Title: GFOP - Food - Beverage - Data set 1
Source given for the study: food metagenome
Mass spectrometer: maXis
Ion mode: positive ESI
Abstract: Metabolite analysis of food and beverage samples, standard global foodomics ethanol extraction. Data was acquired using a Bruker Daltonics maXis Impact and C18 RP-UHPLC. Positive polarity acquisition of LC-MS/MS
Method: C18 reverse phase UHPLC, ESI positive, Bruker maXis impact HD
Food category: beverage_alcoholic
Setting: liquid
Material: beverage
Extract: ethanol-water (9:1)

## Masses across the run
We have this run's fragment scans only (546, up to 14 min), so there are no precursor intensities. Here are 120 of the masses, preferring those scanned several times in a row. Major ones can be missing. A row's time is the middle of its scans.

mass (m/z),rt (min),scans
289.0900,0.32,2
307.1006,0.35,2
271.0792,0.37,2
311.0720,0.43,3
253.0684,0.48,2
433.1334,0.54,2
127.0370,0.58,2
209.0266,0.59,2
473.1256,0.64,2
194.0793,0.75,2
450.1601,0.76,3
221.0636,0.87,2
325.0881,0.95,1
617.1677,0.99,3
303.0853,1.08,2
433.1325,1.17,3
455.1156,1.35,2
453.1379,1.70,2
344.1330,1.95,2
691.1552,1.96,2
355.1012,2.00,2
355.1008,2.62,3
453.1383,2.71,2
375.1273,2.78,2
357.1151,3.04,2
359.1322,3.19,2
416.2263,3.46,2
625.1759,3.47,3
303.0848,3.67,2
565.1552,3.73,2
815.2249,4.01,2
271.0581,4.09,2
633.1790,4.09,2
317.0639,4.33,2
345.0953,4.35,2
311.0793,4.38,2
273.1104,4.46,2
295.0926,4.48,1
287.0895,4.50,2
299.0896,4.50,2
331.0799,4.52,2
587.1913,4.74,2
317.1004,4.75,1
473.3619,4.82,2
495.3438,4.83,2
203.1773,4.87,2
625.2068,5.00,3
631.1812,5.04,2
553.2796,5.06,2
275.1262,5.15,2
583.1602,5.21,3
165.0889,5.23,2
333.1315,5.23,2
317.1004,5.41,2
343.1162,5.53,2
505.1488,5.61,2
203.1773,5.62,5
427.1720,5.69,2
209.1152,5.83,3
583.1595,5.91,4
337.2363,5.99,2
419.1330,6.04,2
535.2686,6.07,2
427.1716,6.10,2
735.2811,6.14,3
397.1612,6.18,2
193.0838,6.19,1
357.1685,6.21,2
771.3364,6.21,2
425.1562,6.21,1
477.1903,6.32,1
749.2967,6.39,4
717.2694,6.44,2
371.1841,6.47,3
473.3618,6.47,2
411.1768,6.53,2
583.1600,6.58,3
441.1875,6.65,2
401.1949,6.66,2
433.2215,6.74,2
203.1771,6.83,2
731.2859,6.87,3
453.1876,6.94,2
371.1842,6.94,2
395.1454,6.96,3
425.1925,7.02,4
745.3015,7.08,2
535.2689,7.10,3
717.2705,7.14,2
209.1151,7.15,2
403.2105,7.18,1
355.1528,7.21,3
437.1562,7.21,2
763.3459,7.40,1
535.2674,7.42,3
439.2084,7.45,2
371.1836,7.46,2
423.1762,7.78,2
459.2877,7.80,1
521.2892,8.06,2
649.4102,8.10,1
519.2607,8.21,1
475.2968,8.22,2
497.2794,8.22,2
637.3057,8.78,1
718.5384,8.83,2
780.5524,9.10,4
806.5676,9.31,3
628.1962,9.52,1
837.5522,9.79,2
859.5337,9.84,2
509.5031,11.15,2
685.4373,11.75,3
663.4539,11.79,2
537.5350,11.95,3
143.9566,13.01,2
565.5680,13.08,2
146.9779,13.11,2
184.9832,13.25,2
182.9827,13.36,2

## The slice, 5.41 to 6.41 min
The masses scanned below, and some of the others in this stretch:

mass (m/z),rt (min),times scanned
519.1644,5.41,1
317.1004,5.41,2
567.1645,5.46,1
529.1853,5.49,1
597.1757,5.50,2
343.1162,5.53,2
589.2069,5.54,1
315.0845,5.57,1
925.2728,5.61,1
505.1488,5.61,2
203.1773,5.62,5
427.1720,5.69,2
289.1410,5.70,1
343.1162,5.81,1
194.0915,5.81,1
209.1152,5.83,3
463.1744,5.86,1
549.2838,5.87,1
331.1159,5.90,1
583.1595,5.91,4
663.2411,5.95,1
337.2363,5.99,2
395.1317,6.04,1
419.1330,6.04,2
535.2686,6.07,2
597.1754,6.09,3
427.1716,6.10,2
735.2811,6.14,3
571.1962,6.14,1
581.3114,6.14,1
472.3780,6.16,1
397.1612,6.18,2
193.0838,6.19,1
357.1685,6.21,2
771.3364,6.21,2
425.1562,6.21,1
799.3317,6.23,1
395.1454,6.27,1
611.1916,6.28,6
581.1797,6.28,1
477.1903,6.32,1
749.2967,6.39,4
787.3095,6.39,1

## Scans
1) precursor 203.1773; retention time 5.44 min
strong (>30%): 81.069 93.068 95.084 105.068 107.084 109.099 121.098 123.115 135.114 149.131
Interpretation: Fragment formulas: 149.131 C11H17+, 135.114 C10H15+, 123.115 C9H15+, 107.084 C8H11+, 93.068 C7H9+, 81.069 C6H9+. Composition C15H23+; not identified further.

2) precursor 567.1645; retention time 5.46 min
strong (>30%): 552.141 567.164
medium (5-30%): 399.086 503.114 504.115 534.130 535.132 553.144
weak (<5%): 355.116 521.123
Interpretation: Ranked ion formulas (unconfirmed): C24H32NaO14+ 0.15. Neutral losses: CH4O to 535.132.

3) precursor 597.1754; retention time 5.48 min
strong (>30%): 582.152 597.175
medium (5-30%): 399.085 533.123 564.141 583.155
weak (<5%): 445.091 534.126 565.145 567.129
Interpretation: Ranked ion formulas (unconfirmed): C27H33O15+ 0.16.

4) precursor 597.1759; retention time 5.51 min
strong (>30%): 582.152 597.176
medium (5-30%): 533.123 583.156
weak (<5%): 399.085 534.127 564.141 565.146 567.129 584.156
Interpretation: Ranked ion formulas (unconfirmed): C27H33O15+ 0.16; C25H34NaO15+ 0.12.

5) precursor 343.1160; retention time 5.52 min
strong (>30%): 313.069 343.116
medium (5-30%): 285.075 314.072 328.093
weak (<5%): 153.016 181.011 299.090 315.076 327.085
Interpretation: Marker ions: 153.016 flavonoid A-ring RDA ion (1,3A+). C19H18O6, seen as [M+H]+. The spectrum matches 6-Demethoxytangeretin, c1c(OC)c(OC)c2oc(-c3ccc(OC)cc3)cc(=O)c2c1OC (MSI level 2). (Flavonoids)

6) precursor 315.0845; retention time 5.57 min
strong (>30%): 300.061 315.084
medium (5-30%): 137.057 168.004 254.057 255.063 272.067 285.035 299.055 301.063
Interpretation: Fragments: 285.035 C15H9O6+, 255.063 C15H11O4+, 137.057 C8H9O2+. Composition C17H15O6+; not identified further.

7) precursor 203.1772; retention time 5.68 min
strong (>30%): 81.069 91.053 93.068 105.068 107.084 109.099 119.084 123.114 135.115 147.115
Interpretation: Assigned product ions: 107.084 C8H11+, 105.068 C8H9+. Composition C15H23+; not identified further.

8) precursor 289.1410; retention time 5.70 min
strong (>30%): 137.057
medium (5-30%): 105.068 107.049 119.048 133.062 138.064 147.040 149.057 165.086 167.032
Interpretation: Fragment formulas: 167.032 C8H7O4+, 137.057 C8H9O2+, 107.049 C7H7O+. Tentative composition C17H21O4+.

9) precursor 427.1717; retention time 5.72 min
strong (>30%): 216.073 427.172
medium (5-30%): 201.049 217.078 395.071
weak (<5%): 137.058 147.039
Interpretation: Assigned product ions: 201.049 C10H10NaO3+, 137.058 C8H9O2+. Likely formula C22H28O7 ([M+Na]+, ion C22H28NaO7+).
Possible structures for C22H28O7 [M+Na]+ (probability):
C=CCc1cc(OC)c(OC(C)C(O)c2cc(OC)c(O)c(OC)c2)c(OC)c1, p=17%
C=CCc1cc(OC)c(OC(C)C(O)c2cc(O)c(OC)c(OC)c2)c(OC)c1, p=12%
something else, p=71%

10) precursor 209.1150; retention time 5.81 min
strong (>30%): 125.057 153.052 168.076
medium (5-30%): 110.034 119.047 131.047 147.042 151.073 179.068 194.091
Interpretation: Peaks explained: 153.052 C8H9O3+, 125.057 C7H9O2+. Likely formula C12H16O3 ([M+H]+, ion C12H17O3+). Likely class: Phenol ethers.
Possible structures for C12H16O3 [M+H]+ (probability):
Elemicin, C=CCc1cc(OC)c(OC)c(OC)c1, p=55%
gamma-Asarone, C=CCc1cc(OC)c(OC)cc1OC, p=20%
something else, p=25%

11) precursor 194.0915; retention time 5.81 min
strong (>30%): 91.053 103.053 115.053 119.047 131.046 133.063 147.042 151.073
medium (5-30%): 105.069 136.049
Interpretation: Tentative composition C9H12N3O2+. This spectrum alone may not be enough to confirm it.
Possible structures for C9H11N3O2 [M+H]+ (probability):
CC(=O)Nc1cccc(NC(C)=O)n1, p=12%
something else, p=88%

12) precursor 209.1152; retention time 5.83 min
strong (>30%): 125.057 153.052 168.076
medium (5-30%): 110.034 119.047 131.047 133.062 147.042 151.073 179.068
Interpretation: Peaks explained: 179.068 C10H11O3+, 153.052 C8H9O3+, 151.073 C9H11O2+, 131.047 C9H7O+, 125.057 C7H9O2+, 119.047 C8H7O+. Likely formula C12H16O3 ([M+H]+, ion C12H17O3+). Likely class: Phenol ethers.
Possible structures for C12H16O3 [M+H]+ (probability):
Elemicin, C=CCc1cc(OC)c(OC)c(OC)c1, p=55%
gamma-Asarone, C=CCc1cc(OC)c(OC)cc1OC, p=20%
something else, p=25%

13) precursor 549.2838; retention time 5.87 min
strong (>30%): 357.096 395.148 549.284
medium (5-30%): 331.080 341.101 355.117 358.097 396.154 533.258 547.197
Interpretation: Ranked ion formulas (unconfirmed): C34H37N4O3+ 0.26.

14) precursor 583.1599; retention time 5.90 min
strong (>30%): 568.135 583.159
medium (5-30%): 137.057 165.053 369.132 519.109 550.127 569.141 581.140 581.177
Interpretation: Ranked ion formulas (unconfirmed): C24H32NaO15+ 0.10.

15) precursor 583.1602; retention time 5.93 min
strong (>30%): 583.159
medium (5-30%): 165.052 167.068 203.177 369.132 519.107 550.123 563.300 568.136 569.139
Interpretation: Ranked ion formulas (unconfirmed): C26H31O15+ 0.17.

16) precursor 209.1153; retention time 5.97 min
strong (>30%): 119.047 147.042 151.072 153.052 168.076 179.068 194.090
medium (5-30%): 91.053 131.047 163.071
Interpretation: Peaks explained: 179.068 C10H11O3+, 153.052 C8H9O3+, 147.042 C9H7O2+, 131.047 C9H7O+, 119.047 C8H7O+, 91.053 C7H7+. Likely formula C12H16O3 ([M+H]+, ion C12H17O3+). Likely class: Phenol ethers.
Possible structures for C12H16O3 [M+H]+ (probability):
Elemicin, C=CCc1cc(OC)c(OC)c(OC)c1, p=55%
gamma-Asarone, C=CCc1cc(OC)c(OC)cc1OC, p=20%
something else, p=25%

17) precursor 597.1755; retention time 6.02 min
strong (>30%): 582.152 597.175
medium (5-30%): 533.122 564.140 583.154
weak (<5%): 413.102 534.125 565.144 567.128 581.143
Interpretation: Ranked ion formulas (unconfirmed): C25H34NaO15+ 0.18.

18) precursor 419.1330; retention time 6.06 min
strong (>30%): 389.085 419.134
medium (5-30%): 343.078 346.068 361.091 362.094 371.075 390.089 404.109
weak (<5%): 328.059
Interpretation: Peaks explained: 389.085 C19H17O9+, 371.075 C19H15O8+, 343.078 C18H15O7+. Tentatively 7-Hydroxy-3,3',4',5,6,8-hexamethoxyflavone, COc1ccc(-c2oc3c(OC)c(O)c(OC)c(OC)c3c(=O)c2OC)cc1OC or a related isomer (C21H22O9, [M+H]+). Likely class: Flavonoids.

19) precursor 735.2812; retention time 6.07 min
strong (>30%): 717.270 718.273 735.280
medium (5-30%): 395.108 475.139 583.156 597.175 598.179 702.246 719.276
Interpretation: Ranked ion formulas (unconfirmed): C36H47O16+ 0.84. If right, neutral C36H46O16, [M+H]+. If C36H47O16+: fragment formulas: 717.270 C36H45O15+, 597.175 C27H33O15+, 475.139 C20H27O13+, 395.108 C22H19O7+. Neutral losses: H2O to 717.270.

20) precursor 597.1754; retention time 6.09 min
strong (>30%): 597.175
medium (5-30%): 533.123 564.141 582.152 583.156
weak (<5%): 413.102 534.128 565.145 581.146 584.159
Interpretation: Ranked ion formulas (unconfirmed): C27H33O15+ 0.18.

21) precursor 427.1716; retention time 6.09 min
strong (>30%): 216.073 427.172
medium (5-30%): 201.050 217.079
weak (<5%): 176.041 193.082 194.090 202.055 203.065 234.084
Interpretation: Likely formula C22H28O7 ([M+Na]+, ion C22H28NaO7+).
Possible structures for C22H28O7 [M+Na]+ (probability):
C=CCc1cc(OC)c(OC(C)C(O)c2cc(OC)c(O)c(OC)c2)c(OC)c1, p=17%
C=CCc1cc(OC)c(OC(C)C(O)c2cc(O)c(OC)c(OC)c2)c(OC)c1, p=12%
something else, p=71%

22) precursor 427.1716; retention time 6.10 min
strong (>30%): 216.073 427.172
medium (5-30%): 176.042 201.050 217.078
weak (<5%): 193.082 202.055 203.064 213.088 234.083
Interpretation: Likely formula C22H28O7 ([M+Na]+, ion C22H28NaO7+).
Possible structures for C22H28O7 [M+Na]+ (probability):
C=CCc1cc(OC)c(OC(C)C(O)c2cc(OC)c(O)c(OC)c2)c(OC)c1, p=17%
C=CCc1cc(OC)c(OC(C)C(O)c2cc(O)c(OC)c(OC)c2)c(OC)c1, p=12%
something else, p=71%

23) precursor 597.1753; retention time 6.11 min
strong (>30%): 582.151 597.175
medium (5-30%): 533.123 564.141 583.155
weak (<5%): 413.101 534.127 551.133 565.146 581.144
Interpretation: Ranked ion formulas (unconfirmed): C27H33O15+ 0.13.

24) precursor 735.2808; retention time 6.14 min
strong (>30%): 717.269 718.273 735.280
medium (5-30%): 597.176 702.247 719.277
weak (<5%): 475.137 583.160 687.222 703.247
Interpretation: Ion C35H42F3N4O10+; neutral C35H41F3N4O10, RDBE 16; structure open.

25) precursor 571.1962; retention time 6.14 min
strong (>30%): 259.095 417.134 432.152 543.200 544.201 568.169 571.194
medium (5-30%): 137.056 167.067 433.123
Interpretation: Neutral losses: CO to 543.200.

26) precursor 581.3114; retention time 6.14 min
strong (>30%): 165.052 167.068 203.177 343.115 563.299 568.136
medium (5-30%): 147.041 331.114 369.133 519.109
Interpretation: Neutral losses: H2O to 563.299.

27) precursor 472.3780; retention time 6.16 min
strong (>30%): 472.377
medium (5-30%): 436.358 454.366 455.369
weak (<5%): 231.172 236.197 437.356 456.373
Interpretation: Peaks explained: 454.366 C30H48NO2+, 236.197 C15H26NO+. Tentative composition C30H50NO3+.

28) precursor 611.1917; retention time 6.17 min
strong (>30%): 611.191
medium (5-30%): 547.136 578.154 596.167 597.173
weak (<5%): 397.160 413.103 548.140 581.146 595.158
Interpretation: Ranked ion formulas (unconfirmed): C26H36NaO15+ 0.20.

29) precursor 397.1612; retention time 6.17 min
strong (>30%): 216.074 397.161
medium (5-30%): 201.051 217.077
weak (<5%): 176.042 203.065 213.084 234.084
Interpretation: Level 2: 4-[2-(2,6-dimethoxy-4-prop-2-enylphenoxy)-1-hydroxypropyl]-2-methoxyphenol | C21H26O6 | [M+Na]+ | C=CCc1cc(OC)c(OC(C)C(O)c2ccc(O)c(OC)c2)c(OC)c1. Class: Lignans, neolignans and related compounds.

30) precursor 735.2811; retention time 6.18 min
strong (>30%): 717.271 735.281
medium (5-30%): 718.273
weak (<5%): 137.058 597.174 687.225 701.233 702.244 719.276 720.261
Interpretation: Fragments: 717.271 C35H40F3N4O9+, 701.233 C34H36F3N4O9+, 687.225 C33H34F3N4O9+, 597.174 C26H28F3N4O9+, 137.058 C8H9O2+. Best formula C35H41F3N4O10 as [M+H]+; not identified further.

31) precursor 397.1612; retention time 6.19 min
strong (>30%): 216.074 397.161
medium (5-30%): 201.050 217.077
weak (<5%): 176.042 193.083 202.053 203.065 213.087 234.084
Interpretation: C21H26O6, seen as [M+Na]+. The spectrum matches 4-[2-(2,6-dimethoxy-4-prop-2-enylphenoxy)-1-hydroxypropyl]-2-methoxyphenol, C=CCc1cc(OC)c(OC(C)C(O)c2ccc(O)c(OC)c2)c(OC)c1 (MSI level 2).

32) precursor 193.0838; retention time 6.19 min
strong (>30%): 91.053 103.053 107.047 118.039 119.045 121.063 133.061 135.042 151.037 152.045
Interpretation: Fragments: 151.037 C8H7O3+, 135.042 C8H7O2+, 121.063 C8H9O+, 107.047 C7H7O+. Composition C11H13O3+; not identified further.

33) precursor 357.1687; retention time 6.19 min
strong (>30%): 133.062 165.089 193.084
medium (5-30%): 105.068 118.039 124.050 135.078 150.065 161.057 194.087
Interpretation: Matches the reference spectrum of 4-[2-(2,6-dimethoxy-4-prop-2-enylphenoxy)-1-hydroxypropyl]-2-methoxyphenol. Formula C21H26O6, ion [M+H-H2O]+, structure C=CCc1cc(OC)c(OC(C)C(O)c2ccc(O)c(OC)c2)c(OC)c1. Belongs to Lignans, neolignans and related compounds.

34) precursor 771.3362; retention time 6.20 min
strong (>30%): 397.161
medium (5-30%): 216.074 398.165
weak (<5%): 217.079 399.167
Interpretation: Comes out with scan 29, and together they fit one molecule, C21H26O6, as [M+Na]+ there and [2M+Na]+ here. The ion is then C42H52NaO12+.

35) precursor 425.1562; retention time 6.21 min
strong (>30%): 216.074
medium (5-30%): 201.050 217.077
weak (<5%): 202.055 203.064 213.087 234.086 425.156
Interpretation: Likely formula C22H26O7 ([M+Na]+, ion C22H26NaO7+).
Possible structures for C22H26O7 [M+Na]+ (probability):
C=CCc1cc(OC)c(OC(C)C(O)c2cc(OC)c3c(c2)OCO3)c(OC)c1, p=11%
something else, p=89%

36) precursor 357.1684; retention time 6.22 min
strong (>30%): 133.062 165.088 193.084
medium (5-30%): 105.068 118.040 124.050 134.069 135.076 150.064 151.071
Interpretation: Assigned ions: 193.084 C11H13O3+, 165.088 C10H13O2+. [M+H-H2O]+ of 4-[2-(2,6-dimethoxy-4-prop-2-enylphenoxy)-1-hydroxypropyl]-2-methoxyphenol (C21H26O6); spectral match. CC(Oc1c(OC)cc(CC=C)cc1OC)C(O)c1ccc(O)c(OC)c1 A positional isomer or stereoisomer could give the same spectrum. Class: Lignans, neolignans and related compounds.

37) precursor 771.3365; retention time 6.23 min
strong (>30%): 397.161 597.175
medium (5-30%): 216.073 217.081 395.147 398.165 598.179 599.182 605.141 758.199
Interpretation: Elutes with scan 29, and together they fit one molecule, C21H26O6, as [M+Na]+ there and [2M+Na]+ here. The ion is then C42H52NaO12+.

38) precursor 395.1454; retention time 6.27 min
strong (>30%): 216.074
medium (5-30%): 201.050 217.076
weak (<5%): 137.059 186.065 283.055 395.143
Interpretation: Tentatively C=CCc1cc(OC)c(OC(C)C(O)c2ccc3c(c2)OCO3)c(OC)c1 or a related isomer (C21H24O6, [M+Na]+).
Possible structures for C21H24O6 [M+Na]+ (probability):
C=CCc1cc(OC)c(OC(C)C(O)c2ccc3c(c2)OCO3)c(OC)c1, p=26%
something else, p=74%

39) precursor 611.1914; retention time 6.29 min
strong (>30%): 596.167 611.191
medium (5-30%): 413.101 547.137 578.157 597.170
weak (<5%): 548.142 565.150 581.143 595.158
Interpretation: Ranked ion formulas (unconfirmed): C26H36NaO15+ 0.09.

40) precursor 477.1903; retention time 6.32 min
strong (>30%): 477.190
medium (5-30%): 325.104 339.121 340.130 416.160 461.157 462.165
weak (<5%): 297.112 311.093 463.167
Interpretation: Fragment formulas: 461.157 C28H21N4O3+, 340.130 C23H18NO2+, 339.121 C21H15N4O+, 325.104 C20H13N4O+, 297.112 C19H13N4+. Tentative composition C29H25N4O3+.
Possible structures for C29H24N4O3 [M+H]+ (probability):
15-(2,3,4-trimethoxyphenyl)-21,22-dihydroporphyrin, COc1ccc(-c2c3nc(cc4ccc(cc5ccc(cc6nc2C=C6)[nH]5)[nH]4)C=C3)c(OC)c1OC, p=15%
5-(3,4,5-trimethoxyphenyl)-21,22-dihydroporphyrin, COc1cc(-c2c3ccc(cc4nc(cc5nc(cc6ccc2[nH]6)C=C5)C=C4)[nH]3)cc(OC)c1OC, p=9%
2-(3,4,5-trimethoxyphenyl)-21,22-dihydroporphyrin, COc1cc(-c2cc3cc4ccc(cc5nc(cc6nc(cc2[nH]3)C=C6)C=C5)[nH]4)cc(OC)c1OC, p=8%
15-(3,4,5-trimethoxyphenyl)-21,22-dihydroporphyrin, COc1cc(-c2c3nc(cc4ccc(cc5ccc(cc6nc2C=C6)[nH]5)[nH]4)C=C3)cc(OC)c1OC, p=7%
5-(3,4,5-trimethoxyphenyl)-21,23-dihydroporphyrin, COc1cc(-c2c3nc(cc4ccc(cc5nc(cc6ccc2[nH]6)C=C5)[nH]4)C=C3)cc(OC)c1OC, p=5%
something else, p=56%

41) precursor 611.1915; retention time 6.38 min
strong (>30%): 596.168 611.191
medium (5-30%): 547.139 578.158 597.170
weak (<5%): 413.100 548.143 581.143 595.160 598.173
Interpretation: Ranked ion formulas (unconfirmed): C28H35O15+ 0.21.

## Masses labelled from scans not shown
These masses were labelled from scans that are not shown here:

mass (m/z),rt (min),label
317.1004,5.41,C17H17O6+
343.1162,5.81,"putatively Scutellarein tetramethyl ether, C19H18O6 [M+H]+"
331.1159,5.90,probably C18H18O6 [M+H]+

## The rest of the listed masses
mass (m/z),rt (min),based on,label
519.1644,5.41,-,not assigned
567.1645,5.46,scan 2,not assigned
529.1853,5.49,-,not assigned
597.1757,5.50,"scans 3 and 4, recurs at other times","not assigned (perhaps background, or a peak's tail)"
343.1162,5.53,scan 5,"putatively 6-Demethoxytangeretin, C19H18O6 [M+H]+"
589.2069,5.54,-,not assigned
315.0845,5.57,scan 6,C17H15O6+
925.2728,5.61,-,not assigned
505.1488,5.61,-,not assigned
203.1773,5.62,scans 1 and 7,C15H23+
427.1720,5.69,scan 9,probably C22H28O7 [M+Na]+
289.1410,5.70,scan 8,tentatively C17H21O4+
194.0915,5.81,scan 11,tentatively C9H12N3O2+
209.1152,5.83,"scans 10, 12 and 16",probably C12H16O3 [M+H]+
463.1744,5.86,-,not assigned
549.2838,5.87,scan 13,not assigned
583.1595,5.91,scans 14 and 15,not assigned
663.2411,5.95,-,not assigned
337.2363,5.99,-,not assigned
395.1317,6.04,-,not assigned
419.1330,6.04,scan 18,"tentatively 7-Hydroxy-3,3',4',5,6,8-hexamethoxyflavone or an isomer, C21H22O9 [M+H]+"
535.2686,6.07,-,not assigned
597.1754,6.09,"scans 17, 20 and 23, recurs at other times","not assigned (perhaps background, or a peak's tail)"
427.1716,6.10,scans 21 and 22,probably C22H28O7 [M+Na]+
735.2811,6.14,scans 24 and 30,probably C35H41F3N4O10 [M+H]+
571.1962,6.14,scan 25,not assigned
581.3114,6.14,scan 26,not assigned
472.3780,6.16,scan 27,tentatively C30H50NO3+
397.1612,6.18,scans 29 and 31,"putatively 4-[2-(2,6-dimethoxy-4-prop-2-enylphenoxy)-1-hydroxypropyl]-2-methoxyphenol, C21H26O6 [M+Na]+"
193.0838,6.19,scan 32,C11H13O3+
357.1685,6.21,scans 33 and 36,"putatively 4-[2-(2,6-dimethoxy-4-prop-2-enylphenoxy)-1-hydroxypropyl]-2-methoxyphenol, C21H26O6 [M+H-H2O]+"
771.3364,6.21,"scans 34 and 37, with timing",probably [2M+Na]+ of the molecule that gives 397.1612 (C21H26O6)
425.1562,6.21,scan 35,probably C22H26O7 [M+Na]+
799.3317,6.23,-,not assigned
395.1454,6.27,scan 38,"tentatively C=CCc1cc(OC)c(OC(C)C(O)c2ccc3c(c2)OCO3)c(OC)c1 or an isomer, C21H24O6 [M+Na]+"
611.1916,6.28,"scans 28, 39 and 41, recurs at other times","not assigned (perhaps background, or a peak's tail)"
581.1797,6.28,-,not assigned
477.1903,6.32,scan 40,tentatively C29H25N4O3+
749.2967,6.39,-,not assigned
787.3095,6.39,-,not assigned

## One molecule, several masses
- At 6.18 min, 2 masses probably come from one molecule, putatively 4-[2-(2,6-dimethoxy-4-prop-2-enylphenoxy)-1-hydroxypropyl]-2-methoxyphenol (C21H26O6): 397.1612 [M+Na]+ and 771.3364 [2M+Na]+.